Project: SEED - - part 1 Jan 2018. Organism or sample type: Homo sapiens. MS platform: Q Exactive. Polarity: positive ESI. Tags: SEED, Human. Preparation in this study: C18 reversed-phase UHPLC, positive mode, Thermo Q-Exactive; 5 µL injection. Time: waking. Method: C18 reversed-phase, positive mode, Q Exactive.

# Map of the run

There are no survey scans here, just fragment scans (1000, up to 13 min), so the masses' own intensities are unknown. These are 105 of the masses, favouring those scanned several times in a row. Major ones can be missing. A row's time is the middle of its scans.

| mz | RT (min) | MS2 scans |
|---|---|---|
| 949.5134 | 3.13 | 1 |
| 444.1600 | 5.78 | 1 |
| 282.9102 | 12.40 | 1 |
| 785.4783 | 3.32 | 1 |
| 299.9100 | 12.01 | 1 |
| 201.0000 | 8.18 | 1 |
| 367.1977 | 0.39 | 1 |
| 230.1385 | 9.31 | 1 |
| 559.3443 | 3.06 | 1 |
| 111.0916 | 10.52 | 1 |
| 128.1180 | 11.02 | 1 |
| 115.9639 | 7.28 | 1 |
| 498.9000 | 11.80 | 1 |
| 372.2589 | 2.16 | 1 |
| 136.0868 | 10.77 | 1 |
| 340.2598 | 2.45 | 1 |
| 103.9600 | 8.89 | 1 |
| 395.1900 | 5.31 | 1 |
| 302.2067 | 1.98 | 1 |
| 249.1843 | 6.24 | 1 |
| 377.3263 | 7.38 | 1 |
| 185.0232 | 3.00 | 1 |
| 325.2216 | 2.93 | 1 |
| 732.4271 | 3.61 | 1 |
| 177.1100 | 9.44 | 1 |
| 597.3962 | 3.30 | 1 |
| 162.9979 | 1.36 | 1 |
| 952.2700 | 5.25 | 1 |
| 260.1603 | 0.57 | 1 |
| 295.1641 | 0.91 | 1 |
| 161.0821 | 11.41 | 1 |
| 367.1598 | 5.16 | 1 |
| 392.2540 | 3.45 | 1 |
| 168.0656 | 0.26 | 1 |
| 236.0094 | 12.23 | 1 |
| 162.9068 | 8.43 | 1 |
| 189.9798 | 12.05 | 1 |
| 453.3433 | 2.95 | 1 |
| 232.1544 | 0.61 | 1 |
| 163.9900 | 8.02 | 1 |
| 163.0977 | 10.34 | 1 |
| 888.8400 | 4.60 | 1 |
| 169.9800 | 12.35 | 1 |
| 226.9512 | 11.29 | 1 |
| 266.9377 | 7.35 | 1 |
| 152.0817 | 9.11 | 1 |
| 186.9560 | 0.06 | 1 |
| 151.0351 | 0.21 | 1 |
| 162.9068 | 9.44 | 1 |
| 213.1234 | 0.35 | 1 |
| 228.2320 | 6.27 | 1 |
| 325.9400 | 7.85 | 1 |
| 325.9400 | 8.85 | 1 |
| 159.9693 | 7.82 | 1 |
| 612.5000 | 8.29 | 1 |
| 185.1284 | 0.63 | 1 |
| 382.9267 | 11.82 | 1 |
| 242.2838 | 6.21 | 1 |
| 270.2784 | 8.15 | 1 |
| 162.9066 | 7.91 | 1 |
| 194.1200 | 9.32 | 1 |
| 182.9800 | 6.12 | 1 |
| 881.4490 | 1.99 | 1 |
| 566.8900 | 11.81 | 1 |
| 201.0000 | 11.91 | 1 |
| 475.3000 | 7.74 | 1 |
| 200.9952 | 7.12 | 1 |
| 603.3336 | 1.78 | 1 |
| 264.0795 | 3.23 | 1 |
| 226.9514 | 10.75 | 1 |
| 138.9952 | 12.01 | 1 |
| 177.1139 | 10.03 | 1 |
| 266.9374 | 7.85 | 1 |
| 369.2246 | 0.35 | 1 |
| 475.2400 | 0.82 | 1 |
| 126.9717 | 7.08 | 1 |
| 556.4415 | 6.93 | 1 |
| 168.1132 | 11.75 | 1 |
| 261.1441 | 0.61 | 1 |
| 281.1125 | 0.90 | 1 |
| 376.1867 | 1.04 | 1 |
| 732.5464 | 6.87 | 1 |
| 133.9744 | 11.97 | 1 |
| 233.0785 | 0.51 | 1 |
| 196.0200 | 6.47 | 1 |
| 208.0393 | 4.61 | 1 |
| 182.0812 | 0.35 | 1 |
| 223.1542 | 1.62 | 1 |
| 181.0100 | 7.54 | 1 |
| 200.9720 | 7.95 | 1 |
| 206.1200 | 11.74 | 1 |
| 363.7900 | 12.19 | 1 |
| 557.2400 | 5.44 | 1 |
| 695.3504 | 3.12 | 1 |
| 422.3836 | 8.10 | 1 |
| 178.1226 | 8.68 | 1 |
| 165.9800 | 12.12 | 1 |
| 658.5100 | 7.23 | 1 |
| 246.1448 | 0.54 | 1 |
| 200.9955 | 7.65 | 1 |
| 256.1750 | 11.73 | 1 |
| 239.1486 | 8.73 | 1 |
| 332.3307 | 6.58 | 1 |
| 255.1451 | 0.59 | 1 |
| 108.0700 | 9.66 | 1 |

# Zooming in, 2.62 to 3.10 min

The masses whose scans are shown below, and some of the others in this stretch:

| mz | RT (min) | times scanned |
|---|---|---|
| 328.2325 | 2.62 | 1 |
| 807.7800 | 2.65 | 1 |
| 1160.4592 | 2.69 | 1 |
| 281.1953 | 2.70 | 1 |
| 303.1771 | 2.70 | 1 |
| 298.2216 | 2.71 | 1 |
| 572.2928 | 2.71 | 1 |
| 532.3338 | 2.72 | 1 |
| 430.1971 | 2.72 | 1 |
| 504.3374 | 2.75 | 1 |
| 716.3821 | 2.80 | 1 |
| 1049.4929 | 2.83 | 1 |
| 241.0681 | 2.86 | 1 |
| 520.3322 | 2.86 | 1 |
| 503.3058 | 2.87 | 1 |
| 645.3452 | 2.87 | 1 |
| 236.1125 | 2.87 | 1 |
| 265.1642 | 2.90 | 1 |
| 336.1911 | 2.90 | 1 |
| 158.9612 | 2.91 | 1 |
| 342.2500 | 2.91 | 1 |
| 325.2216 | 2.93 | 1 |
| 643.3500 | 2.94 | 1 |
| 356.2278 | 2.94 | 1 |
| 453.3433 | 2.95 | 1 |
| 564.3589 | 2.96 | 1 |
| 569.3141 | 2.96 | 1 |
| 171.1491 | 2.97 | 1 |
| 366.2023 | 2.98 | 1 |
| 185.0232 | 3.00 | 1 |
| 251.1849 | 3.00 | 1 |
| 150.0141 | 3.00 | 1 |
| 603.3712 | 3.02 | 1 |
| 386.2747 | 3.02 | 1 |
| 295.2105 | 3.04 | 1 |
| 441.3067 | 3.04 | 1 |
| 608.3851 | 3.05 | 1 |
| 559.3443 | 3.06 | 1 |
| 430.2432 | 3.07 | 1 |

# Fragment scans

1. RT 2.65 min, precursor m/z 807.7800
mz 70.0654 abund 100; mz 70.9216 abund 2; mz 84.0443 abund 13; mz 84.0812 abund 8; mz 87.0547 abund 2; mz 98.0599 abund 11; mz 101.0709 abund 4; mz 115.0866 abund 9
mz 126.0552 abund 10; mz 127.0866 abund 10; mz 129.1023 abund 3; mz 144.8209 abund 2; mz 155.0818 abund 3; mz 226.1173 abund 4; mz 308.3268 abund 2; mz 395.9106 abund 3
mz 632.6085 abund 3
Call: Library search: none. No confident formula. By mass alone: 126.0552 C6H8NO2+, 115.0866 C5H11N2O+, 84.0812 C5H10N+, 84.0443 C4H6NO+, 70.0654 C4H8N+. Often a marker: 70.0654 (proline immonium); isomers are possible.

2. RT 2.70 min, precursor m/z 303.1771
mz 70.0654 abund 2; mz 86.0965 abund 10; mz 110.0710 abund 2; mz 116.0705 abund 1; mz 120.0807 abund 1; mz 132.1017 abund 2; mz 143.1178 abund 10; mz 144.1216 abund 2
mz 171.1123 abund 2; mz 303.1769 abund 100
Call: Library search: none. Candidate ion formulas, none certain: C11H23N6O4+ 0.55. If C11H23N6O4+: assigned ions: 171.1123 C8H15N2O2+, 143.1178 C7H15N2O+, 132.1017 C6H14NO2+, 120.0807 C8H10N+, 116.0705 C5H10NO2+, 110.0710 C5H8N3+, 86.0965 C5H12N+, 70.0654 C4H8N+.

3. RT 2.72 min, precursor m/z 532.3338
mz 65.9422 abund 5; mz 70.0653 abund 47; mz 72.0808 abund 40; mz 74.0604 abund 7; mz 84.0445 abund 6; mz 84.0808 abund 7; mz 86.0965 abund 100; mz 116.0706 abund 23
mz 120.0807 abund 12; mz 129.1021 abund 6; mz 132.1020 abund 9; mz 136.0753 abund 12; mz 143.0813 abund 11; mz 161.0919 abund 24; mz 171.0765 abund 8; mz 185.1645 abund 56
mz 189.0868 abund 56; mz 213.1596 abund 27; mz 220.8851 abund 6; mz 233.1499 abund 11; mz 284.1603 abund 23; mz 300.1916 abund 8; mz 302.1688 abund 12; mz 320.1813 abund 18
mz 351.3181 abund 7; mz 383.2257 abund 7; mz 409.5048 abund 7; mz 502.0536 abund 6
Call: Tentative composition C24H46N5O8+.
Peaks: 70.0653 C4H8N+; 72.0808 C4H10N+; 74.0604 C3H8NO+; 84.0445 C4H6NO+; 84.0808 C5H10N+; 86.0965 C5H12N+; 116.0706 C5H10NO2+; 120.0807 C8H10N+; 129.1021 C6H13N2O+; 132.1020 C6H14NO2+; 136.0753 C8H10NO+; 143.0813 C6H11N2O2+; 161.0919 C6H13N2O3+; 171.0765 C7H11N2O3+; 185.1645 C10H21N2O+; 189.0868 C7H13N2O4+; 213.1596 C11H21N2O2+; 233.1499 C10H21N2O4+; 284.1603 C13H22N3O4+; 300.1916 C14H26N3O4+; 320.1813 C13H26N3O6+

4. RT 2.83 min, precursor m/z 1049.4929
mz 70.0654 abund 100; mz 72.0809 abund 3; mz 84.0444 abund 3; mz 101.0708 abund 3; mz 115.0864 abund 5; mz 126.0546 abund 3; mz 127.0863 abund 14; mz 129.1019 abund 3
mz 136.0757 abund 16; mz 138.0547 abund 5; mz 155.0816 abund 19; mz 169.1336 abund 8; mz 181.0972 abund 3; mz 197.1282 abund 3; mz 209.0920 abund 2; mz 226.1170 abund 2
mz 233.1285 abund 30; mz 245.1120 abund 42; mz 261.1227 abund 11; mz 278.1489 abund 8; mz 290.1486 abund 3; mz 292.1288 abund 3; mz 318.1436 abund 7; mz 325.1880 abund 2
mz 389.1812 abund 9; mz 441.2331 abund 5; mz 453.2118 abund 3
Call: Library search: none. No confident formula. By mass alone: 155.0816 C7H11N2O2+, 115.0864 C5H11N2O+, 70.0654 C4H8N+. Often a marker: 70.0654 (proline immonium); isomers are possible.

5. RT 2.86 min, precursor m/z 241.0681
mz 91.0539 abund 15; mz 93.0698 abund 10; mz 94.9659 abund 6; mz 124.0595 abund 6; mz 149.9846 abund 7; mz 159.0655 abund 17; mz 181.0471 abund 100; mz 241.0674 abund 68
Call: Likely triacetin, CC(=O)OCC(COC(C)=O)OC(C)=O (C9H14O6, [M+Na]+).
Possible structures for C9H14O6 [M+Na]+ (probability): triacetin, CC(=O)OCC(COC(C)=O)OC(C)=O: 0.86; something else: 0.14
Peaks: 91.0539 C7H7+; 93.0698 C7H9+; 159.0655 C7H11O4+; 181.0471 C7H10NaO4+; 241.0674 C9H14NaO6+ precursor

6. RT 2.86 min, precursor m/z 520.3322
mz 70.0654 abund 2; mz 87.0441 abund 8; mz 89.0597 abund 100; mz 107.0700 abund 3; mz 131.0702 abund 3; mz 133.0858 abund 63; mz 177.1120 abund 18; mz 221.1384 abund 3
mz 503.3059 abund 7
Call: [M+NH4]+, C22H46O12, OCCOCCOCCOCCOCCOCCOCCOCCOCCOCCOCCO, undecaethylene glycol [level 2].
Peaks: 87.0441 C4H7O2+; 89.0597 C4H9O2+ (*CCOCCO); 131.0702 C6H11O3+; 133.0858 C6H13O3+ (*CCOCCOCCO); 177.1120 C8H17O4+ (*CCOCCOCCOCCO); 221.1384 C10H21O5+ (*CCOCCOCCOCCOCCO); 503.3059 C22H47O12+

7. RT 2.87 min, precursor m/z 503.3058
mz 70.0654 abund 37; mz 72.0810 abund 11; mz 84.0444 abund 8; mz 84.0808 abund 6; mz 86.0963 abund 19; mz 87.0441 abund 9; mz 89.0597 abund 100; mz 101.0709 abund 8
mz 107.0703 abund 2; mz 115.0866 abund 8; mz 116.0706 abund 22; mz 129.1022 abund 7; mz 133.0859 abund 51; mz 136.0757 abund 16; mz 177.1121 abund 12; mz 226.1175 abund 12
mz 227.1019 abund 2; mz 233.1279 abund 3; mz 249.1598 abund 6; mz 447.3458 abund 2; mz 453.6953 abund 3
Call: Elutes with scan 6, and the two masses fit one molecule, C22H46O12, as [M+NH4]+ there and [M+H]+ here. Going by this scan only: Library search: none. No confident formula. By mass alone: 116.0706 C5H10NO2+, 115.0866 C5H11N2O+, 101.0709 C4H9N2O+, 89.0597 C4H9O2+, 87.0441 C4H7O2+, 86.0963 C5H12N+, 84.0808 C5H10N+, 84.0444 C4H6NO+, 72.0810 C4H10N+, 70.0654 C4H8N+. Often a marker: 89.0597 (polyethylene glycol unit), 86.0963 (leucine or isoleucine immonium), 70.0654 (proline immonium); isomers are possible.

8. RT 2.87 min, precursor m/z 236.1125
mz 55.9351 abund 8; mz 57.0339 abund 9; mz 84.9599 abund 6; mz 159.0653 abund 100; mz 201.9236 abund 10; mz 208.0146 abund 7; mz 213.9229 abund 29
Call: Comes out with scan 5, and together they fit one molecule, C9H14O6, as [M+Na]+ there and [M+NH4]+ here. Likely triacetin, CC(=O)OCC(COC(C)=O)OC(C)=O (C9H14O6, [M+NH4]+).
Possible structures for C9H14O6 [M+NH4]+ (probability): triacetin, CC(=O)OCC(COC(C)=O)OC(C)=O: 0.72; 1,1-diacetyloxypropan-2-yl acetate, CC(=O)OC(C)C(OC(C)=O)OC(C)=O: 0.09; 2,2-diacetyloxypropyl acetate, CC(=O)OCC(C)(OC(C)=O)OC(C)=O: 0.04; something else: 0.15
Peaks: 57.0339 C3H5O+; 159.0653 C7H11O4+

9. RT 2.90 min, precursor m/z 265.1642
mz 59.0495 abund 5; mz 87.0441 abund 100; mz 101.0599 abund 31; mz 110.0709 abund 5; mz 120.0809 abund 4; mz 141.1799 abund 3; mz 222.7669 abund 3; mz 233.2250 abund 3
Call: Tentatively 18-Crown-6, C1COCCOCCOCCOCCOCCO1 (C12H24O6, [M+H]+).
Possible structures for C12H24O6 [M+H]+ (probability): 18-Crown-6, C1COCCOCCOCCOCCOCCO1: 0.52; 2-[2-[2-(2-ethoxyethoxy)ethoxy]ethoxy]ethyl acetate, CCOCCOCCOCCOCCOC(C)=O (in silico): 0.05; something else: 0.43
Peaks: 59.0495 C3H7O+; 87.0441 C4H7O2+; 101.0599 C5H9O2+

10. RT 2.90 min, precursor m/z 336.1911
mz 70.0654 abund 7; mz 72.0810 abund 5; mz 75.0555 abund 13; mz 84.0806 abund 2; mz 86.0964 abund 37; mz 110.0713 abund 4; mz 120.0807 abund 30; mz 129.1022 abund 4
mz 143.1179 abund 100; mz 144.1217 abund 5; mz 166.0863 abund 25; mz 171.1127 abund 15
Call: C17H26N3O4+; most likely C17H25N3O4 as [M+H]+. No structure assigned.
Possible structures for C17H25N3O4 [M+H]+ (probability): Gly-Ile-Phe, CCC(C)C(NC(=O)CN)C(=O)NC(Cc1ccccc1)C(=O)O: 0.22; Gly-Leu-Phe, CC(C)CC(NC(=O)CN)C(=O)NC(Cc1ccccc1)C(=O)O: 0.19; something else: 0.59
Peaks: 70.0654 C4H8N+; 72.0810 C4H10N+; 75.0555 C2H7N2O+; 86.0964 C5H12N+; 120.0807 C8H10N+; 143.1179 C7H15N2O+; 166.0863 C9H12NO2+; 171.1127 C8H15N2O2+

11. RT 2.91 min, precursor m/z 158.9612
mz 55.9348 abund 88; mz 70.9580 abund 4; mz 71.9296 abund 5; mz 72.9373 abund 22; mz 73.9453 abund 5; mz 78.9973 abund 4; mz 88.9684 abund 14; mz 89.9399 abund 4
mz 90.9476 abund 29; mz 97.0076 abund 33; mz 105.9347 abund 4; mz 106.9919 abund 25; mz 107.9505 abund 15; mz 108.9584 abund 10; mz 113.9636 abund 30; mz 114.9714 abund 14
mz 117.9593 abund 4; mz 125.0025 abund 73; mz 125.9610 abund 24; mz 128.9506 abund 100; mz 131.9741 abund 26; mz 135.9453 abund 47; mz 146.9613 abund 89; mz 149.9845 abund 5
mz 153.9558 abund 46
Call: Likely inorganic or metal-containing ion.

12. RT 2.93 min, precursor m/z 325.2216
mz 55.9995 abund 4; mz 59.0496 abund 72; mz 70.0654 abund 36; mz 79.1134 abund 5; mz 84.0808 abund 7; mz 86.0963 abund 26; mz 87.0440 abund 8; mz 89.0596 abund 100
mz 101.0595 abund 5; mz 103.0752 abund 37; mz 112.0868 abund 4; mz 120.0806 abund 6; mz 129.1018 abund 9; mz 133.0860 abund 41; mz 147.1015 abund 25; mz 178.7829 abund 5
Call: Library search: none. No confident formula. By mass alone: 133.0860 C6H13O3+, 120.0806 C8H10N+, 89.0596 C4H9O2+, 87.0440 C4H7O2+, 86.0963 C5H12N+, 84.0808 C5H10N+, 70.0654 C4H8N+, 59.0496 C3H7O+. Often a marker: 133.0860 (polyethylene glycol unit), 89.0596 (polyethylene glycol unit), 86.0963 (leucine or isoleucine immonium); isomers are possible.

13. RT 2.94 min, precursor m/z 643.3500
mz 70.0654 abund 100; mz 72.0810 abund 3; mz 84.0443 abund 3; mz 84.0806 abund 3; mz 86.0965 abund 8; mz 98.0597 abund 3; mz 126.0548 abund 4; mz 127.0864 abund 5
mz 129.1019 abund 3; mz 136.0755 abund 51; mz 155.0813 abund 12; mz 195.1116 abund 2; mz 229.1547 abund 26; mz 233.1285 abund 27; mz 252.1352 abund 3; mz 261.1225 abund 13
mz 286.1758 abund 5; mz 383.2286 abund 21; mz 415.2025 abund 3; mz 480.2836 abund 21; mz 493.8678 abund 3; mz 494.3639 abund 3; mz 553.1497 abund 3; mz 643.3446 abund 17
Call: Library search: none. No confident formula. By mass alone: 86.0965 C5H12N+, 70.0654 C4H8N+. Often a marker: 70.0654 (proline immonium); isomers are possible.

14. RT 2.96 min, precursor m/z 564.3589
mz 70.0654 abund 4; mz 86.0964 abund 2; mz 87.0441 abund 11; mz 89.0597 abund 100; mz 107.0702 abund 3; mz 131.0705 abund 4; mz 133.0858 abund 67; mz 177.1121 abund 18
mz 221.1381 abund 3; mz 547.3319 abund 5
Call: Level 2: dodecaethylene glycol | C24H50O13 | [M+NH4]+ | OCCOCCOCCOCCOCCOCCOCCOCCOCCOCCOCCOCCO No standard was run, so an isomer is possible.
Peaks: 87.0441 C4H7O2+; 89.0597 C4H9O2+ (*CCOCCO); 131.0705 C6H11O3+; 133.0858 C6H13O3+ (*CCOCCOCCO); 177.1121 C8H17O4+ (*CCOCCOCCOCCO); 221.1381 C10H21O5+ (*CCOCCOCCOCCOCCO); 547.3319 C24H51O13+

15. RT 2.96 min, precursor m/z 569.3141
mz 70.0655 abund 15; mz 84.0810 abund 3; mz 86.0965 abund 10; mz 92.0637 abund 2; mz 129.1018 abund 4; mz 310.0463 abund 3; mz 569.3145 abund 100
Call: Appears at about the same time as scan 14, and together they fit one molecule, C24H50O13, as [M+NH4]+ there and [M+Na]+ here. Without that clue: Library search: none. No confident formula. By mass alone: 86.0965 C5H12N+, 84.0810 C5H10N+, 70.0655 C4H8N+. Often a marker: 86.0965 (leucine or isoleucine immonium), 84.0810 (lysine or pipecolate immonium), 70.0655 (proline immonium); isomers are possible.

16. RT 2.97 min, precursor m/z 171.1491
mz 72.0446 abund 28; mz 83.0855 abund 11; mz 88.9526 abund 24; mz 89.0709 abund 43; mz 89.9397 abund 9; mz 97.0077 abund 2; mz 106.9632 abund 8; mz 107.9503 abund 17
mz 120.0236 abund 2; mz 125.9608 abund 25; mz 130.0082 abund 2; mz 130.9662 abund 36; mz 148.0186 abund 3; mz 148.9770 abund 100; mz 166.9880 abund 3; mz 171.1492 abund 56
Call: Tentative composition C9H19N2O+. Much of the strong signal is not assigned to this ion.

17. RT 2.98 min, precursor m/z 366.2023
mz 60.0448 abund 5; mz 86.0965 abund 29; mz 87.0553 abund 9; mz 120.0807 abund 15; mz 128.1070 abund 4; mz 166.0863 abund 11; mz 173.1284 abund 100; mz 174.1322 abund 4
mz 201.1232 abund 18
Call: Tentatively Ser-Leu-Phe, CC(C)CC(NC(=O)C(N)CO)C(=O)NC(Cc1ccccc1)C(=O)O or a related isomer (C18H27N3O5, [M+H]+).
Possible structures for C18H27N3O5 [M+H]+ (probability): Ser-Leu-Phe, CC(C)CC(NC(=O)C(N)CO)C(=O)NC(Cc1ccccc1)C(=O)O: 0.26; Ser-Ile-Phe, CCC(C)C(NC(=O)C(N)CO)C(=O)NC(Cc1ccccc1)C(=O)O: 0.07; something else: 0.67
Peaks: 60.0448 C2H6NO+; 86.0965 C5H12N+; 87.0553 C3H7N2O+; 120.0807 C8H10N+; 128.1070 C7H14NO+; 166.0863 C9H12NO2+; 173.1284 C8H17N2O2+; 201.1232 C9H17N2O3+

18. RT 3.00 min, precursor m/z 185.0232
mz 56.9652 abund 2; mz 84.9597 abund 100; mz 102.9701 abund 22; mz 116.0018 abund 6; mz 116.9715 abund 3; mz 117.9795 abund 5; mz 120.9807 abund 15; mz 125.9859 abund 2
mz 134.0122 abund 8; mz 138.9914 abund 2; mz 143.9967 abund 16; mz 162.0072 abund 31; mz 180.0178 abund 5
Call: Probably not a sample metabolite as such: calcium adduct ion, CaC5H9N2O3+.

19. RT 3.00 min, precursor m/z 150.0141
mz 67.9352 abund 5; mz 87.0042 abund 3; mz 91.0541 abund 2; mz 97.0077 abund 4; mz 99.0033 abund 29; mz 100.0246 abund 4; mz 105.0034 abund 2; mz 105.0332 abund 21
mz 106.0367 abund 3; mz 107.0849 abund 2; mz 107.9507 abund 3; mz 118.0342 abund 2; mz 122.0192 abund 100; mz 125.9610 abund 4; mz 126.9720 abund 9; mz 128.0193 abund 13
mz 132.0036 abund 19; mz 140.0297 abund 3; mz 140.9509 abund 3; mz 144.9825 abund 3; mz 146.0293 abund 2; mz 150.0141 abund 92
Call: Probably not a sample metabolite as such: magnesium adduct ion, MgC4H7O3Na+.

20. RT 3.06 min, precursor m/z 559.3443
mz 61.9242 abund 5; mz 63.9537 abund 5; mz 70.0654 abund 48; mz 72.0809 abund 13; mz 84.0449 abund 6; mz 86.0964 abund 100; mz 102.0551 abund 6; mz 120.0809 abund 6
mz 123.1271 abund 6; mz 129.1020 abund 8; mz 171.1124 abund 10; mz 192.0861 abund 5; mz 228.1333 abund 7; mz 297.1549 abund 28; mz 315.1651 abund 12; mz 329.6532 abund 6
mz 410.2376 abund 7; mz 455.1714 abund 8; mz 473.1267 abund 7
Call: C25H47N6O8+; most likely C25H46N6O8 as [M+H]+. No structure assigned. Class: Carboxylic acids and derivatives. This scan alone may not settle the call.
Peaks: 70.0654 C4H8N+; 72.0809 C4H10N+; 84.0449 C4H6NO+; 86.0964 C5H12N+; 102.0551 C4H8NO2+; 120.0809 C8H10N+; 129.1020 C6H13N2O+; 171.1124 C8H15N2O2+; 192.0861 C7H14NO5+; 228.1333 C10H18N3O3+; 315.1651 C13H23N4O5+

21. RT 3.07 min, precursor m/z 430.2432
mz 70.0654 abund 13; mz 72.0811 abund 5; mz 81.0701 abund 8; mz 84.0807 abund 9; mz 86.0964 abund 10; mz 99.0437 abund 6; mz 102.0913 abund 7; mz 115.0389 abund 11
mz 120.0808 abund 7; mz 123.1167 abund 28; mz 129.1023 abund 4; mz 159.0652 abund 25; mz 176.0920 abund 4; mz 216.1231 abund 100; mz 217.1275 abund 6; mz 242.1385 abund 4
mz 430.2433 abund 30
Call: Likely COC(=O)CCC(=O)OCCN1C(C)(C)CC(OC(=O)CCC(=O)OC)CC1(C)C (C21H35NO8, [M+H]+).
Possible structures for C21H35NO8 [M+H]+ (probability): COC(=O)CCC(=O)OCCN1C(C)(C)CC(OC(=O)CCC(=O)OC)CC1(C)C: 0.77; something else: 0.23
Peaks: 70.0654 C4H8N+; 72.0811 C4H10N+; 81.0701 C6H9+; 84.0807 C5H10N+ tetrahydropyridinium (piperidine type); 86.0964 C5H12N+; 99.0437 C5H7O2+; 102.0913 C5H12NO+; 115.0389 C5H7O3+ (*C(=O)CCC(=O)OC); 120.0808 C8H10N+; 123.1167 C9H15+; 159.0652 C7H11O4+ (*CCOC(=O)CCC(=O)OC); 216.1231 C10H18NO4+; 242.1385 C12H20NO4+; 430.2433 C21H36NO8+ precursor

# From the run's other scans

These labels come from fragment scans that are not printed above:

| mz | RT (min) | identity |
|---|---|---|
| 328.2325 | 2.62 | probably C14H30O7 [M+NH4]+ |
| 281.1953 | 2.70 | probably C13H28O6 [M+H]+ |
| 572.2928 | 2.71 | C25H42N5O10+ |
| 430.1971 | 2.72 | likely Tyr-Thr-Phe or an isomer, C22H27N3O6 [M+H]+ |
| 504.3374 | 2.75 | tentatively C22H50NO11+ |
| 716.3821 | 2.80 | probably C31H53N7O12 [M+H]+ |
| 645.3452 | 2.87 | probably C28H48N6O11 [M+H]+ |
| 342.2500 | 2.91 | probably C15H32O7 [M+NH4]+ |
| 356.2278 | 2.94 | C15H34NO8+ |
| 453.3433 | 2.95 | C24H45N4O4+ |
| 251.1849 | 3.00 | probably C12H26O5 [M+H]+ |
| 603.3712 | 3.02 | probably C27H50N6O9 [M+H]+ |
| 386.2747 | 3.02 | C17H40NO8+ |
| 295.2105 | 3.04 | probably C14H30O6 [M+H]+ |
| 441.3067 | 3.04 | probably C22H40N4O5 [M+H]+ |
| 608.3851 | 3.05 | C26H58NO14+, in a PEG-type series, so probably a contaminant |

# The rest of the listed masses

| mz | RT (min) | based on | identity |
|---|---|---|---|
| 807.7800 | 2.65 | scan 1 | no label |
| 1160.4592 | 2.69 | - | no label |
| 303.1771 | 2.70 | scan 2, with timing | probably [M+Na]+ of the molecule that gives 281.1953 (C13H28O6) |
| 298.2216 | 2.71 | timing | probably [M+NH4]+ of the molecule that gives 281.1953 (C13H28O6) |
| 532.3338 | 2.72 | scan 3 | tentatively C24H46N5O8+ |
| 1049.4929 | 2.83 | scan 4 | no label |
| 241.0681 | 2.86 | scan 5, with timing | probably [M+Na]+ of the molecule that gives 236.1125 (likely triacetin) |
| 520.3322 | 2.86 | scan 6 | putatively undecaethylene glycol, C22H46O12 [M+NH4]+, usually a lab contaminant |
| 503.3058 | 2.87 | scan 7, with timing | probably [M+H]+ of the molecule that gives 520.3322 (putatively undecaethylene glycol), usually a lab contaminant |
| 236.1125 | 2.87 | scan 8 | likely triacetin, C9H14O6 [M+NH4]+ |
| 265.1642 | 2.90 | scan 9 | tentatively 18-Crown-6, C12H24O6 [M+H]+, usually a lab contaminant |
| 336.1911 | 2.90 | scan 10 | probably C17H25N3O4 [M+H]+ |
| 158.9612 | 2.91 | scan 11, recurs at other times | probably an inorganic or metal-containing ion (perhaps background, or a peak's tail) |
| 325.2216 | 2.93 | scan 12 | no label |
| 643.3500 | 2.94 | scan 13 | no label |
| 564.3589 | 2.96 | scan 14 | putatively dodecaethylene glycol, C24H50O13 [M+NH4]+, usually a lab contaminant |
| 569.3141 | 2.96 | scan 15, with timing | probably [M+Na]+ of the molecule that gives 564.3589 (putatively dodecaethylene glycol), usually a lab contaminant |
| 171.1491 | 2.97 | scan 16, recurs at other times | tentatively C9H19N2O+ (the spectrum may be mixed) (perhaps background, or a peak's tail) |
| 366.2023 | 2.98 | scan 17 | tentatively Ser-Leu-Phe or an isomer, C18H27N3O5 [M+H]+ |
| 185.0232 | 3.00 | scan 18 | probably a calcium adduct ion |
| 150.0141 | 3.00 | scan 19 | probably a magnesium adduct ion |
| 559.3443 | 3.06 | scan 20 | probably C25H46N6O8 [M+H]+ |
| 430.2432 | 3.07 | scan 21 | likely COC(=O)CCC(=O)OCCN1C(C)(C)CC(OC(=O)CCC(=O)OC)CC1(C)C, C21H35NO8 [M+H]+, usually a lab contaminant |

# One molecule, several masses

- At 2.70 min, 3 masses probably come from one molecule, C13H28O6: 281.1953 [M+H]+, 303.1771 [M+Na]+ and 298.2216 [M+NH4]+.
- At 2.86 min, 2 masses probably come from one molecule, putatively undecaethylene glycol (C22H46O12), usually a lab contaminant: 520.3322 [M+NH4]+ and 503.3058 [M+H]+.
- At 2.87 min, 2 masses probably come from one molecule, likely triacetin (C9H14O6): 236.1125 [M+NH4]+ and 241.0681 [M+Na]+.
- At 2.96 min, 2 masses probably come from one molecule, putatively dodecaethylene glycol (C24H50O13), usually a lab contaminant: 564.3589 [M+NH4]+ and 569.3141 [M+Na]+.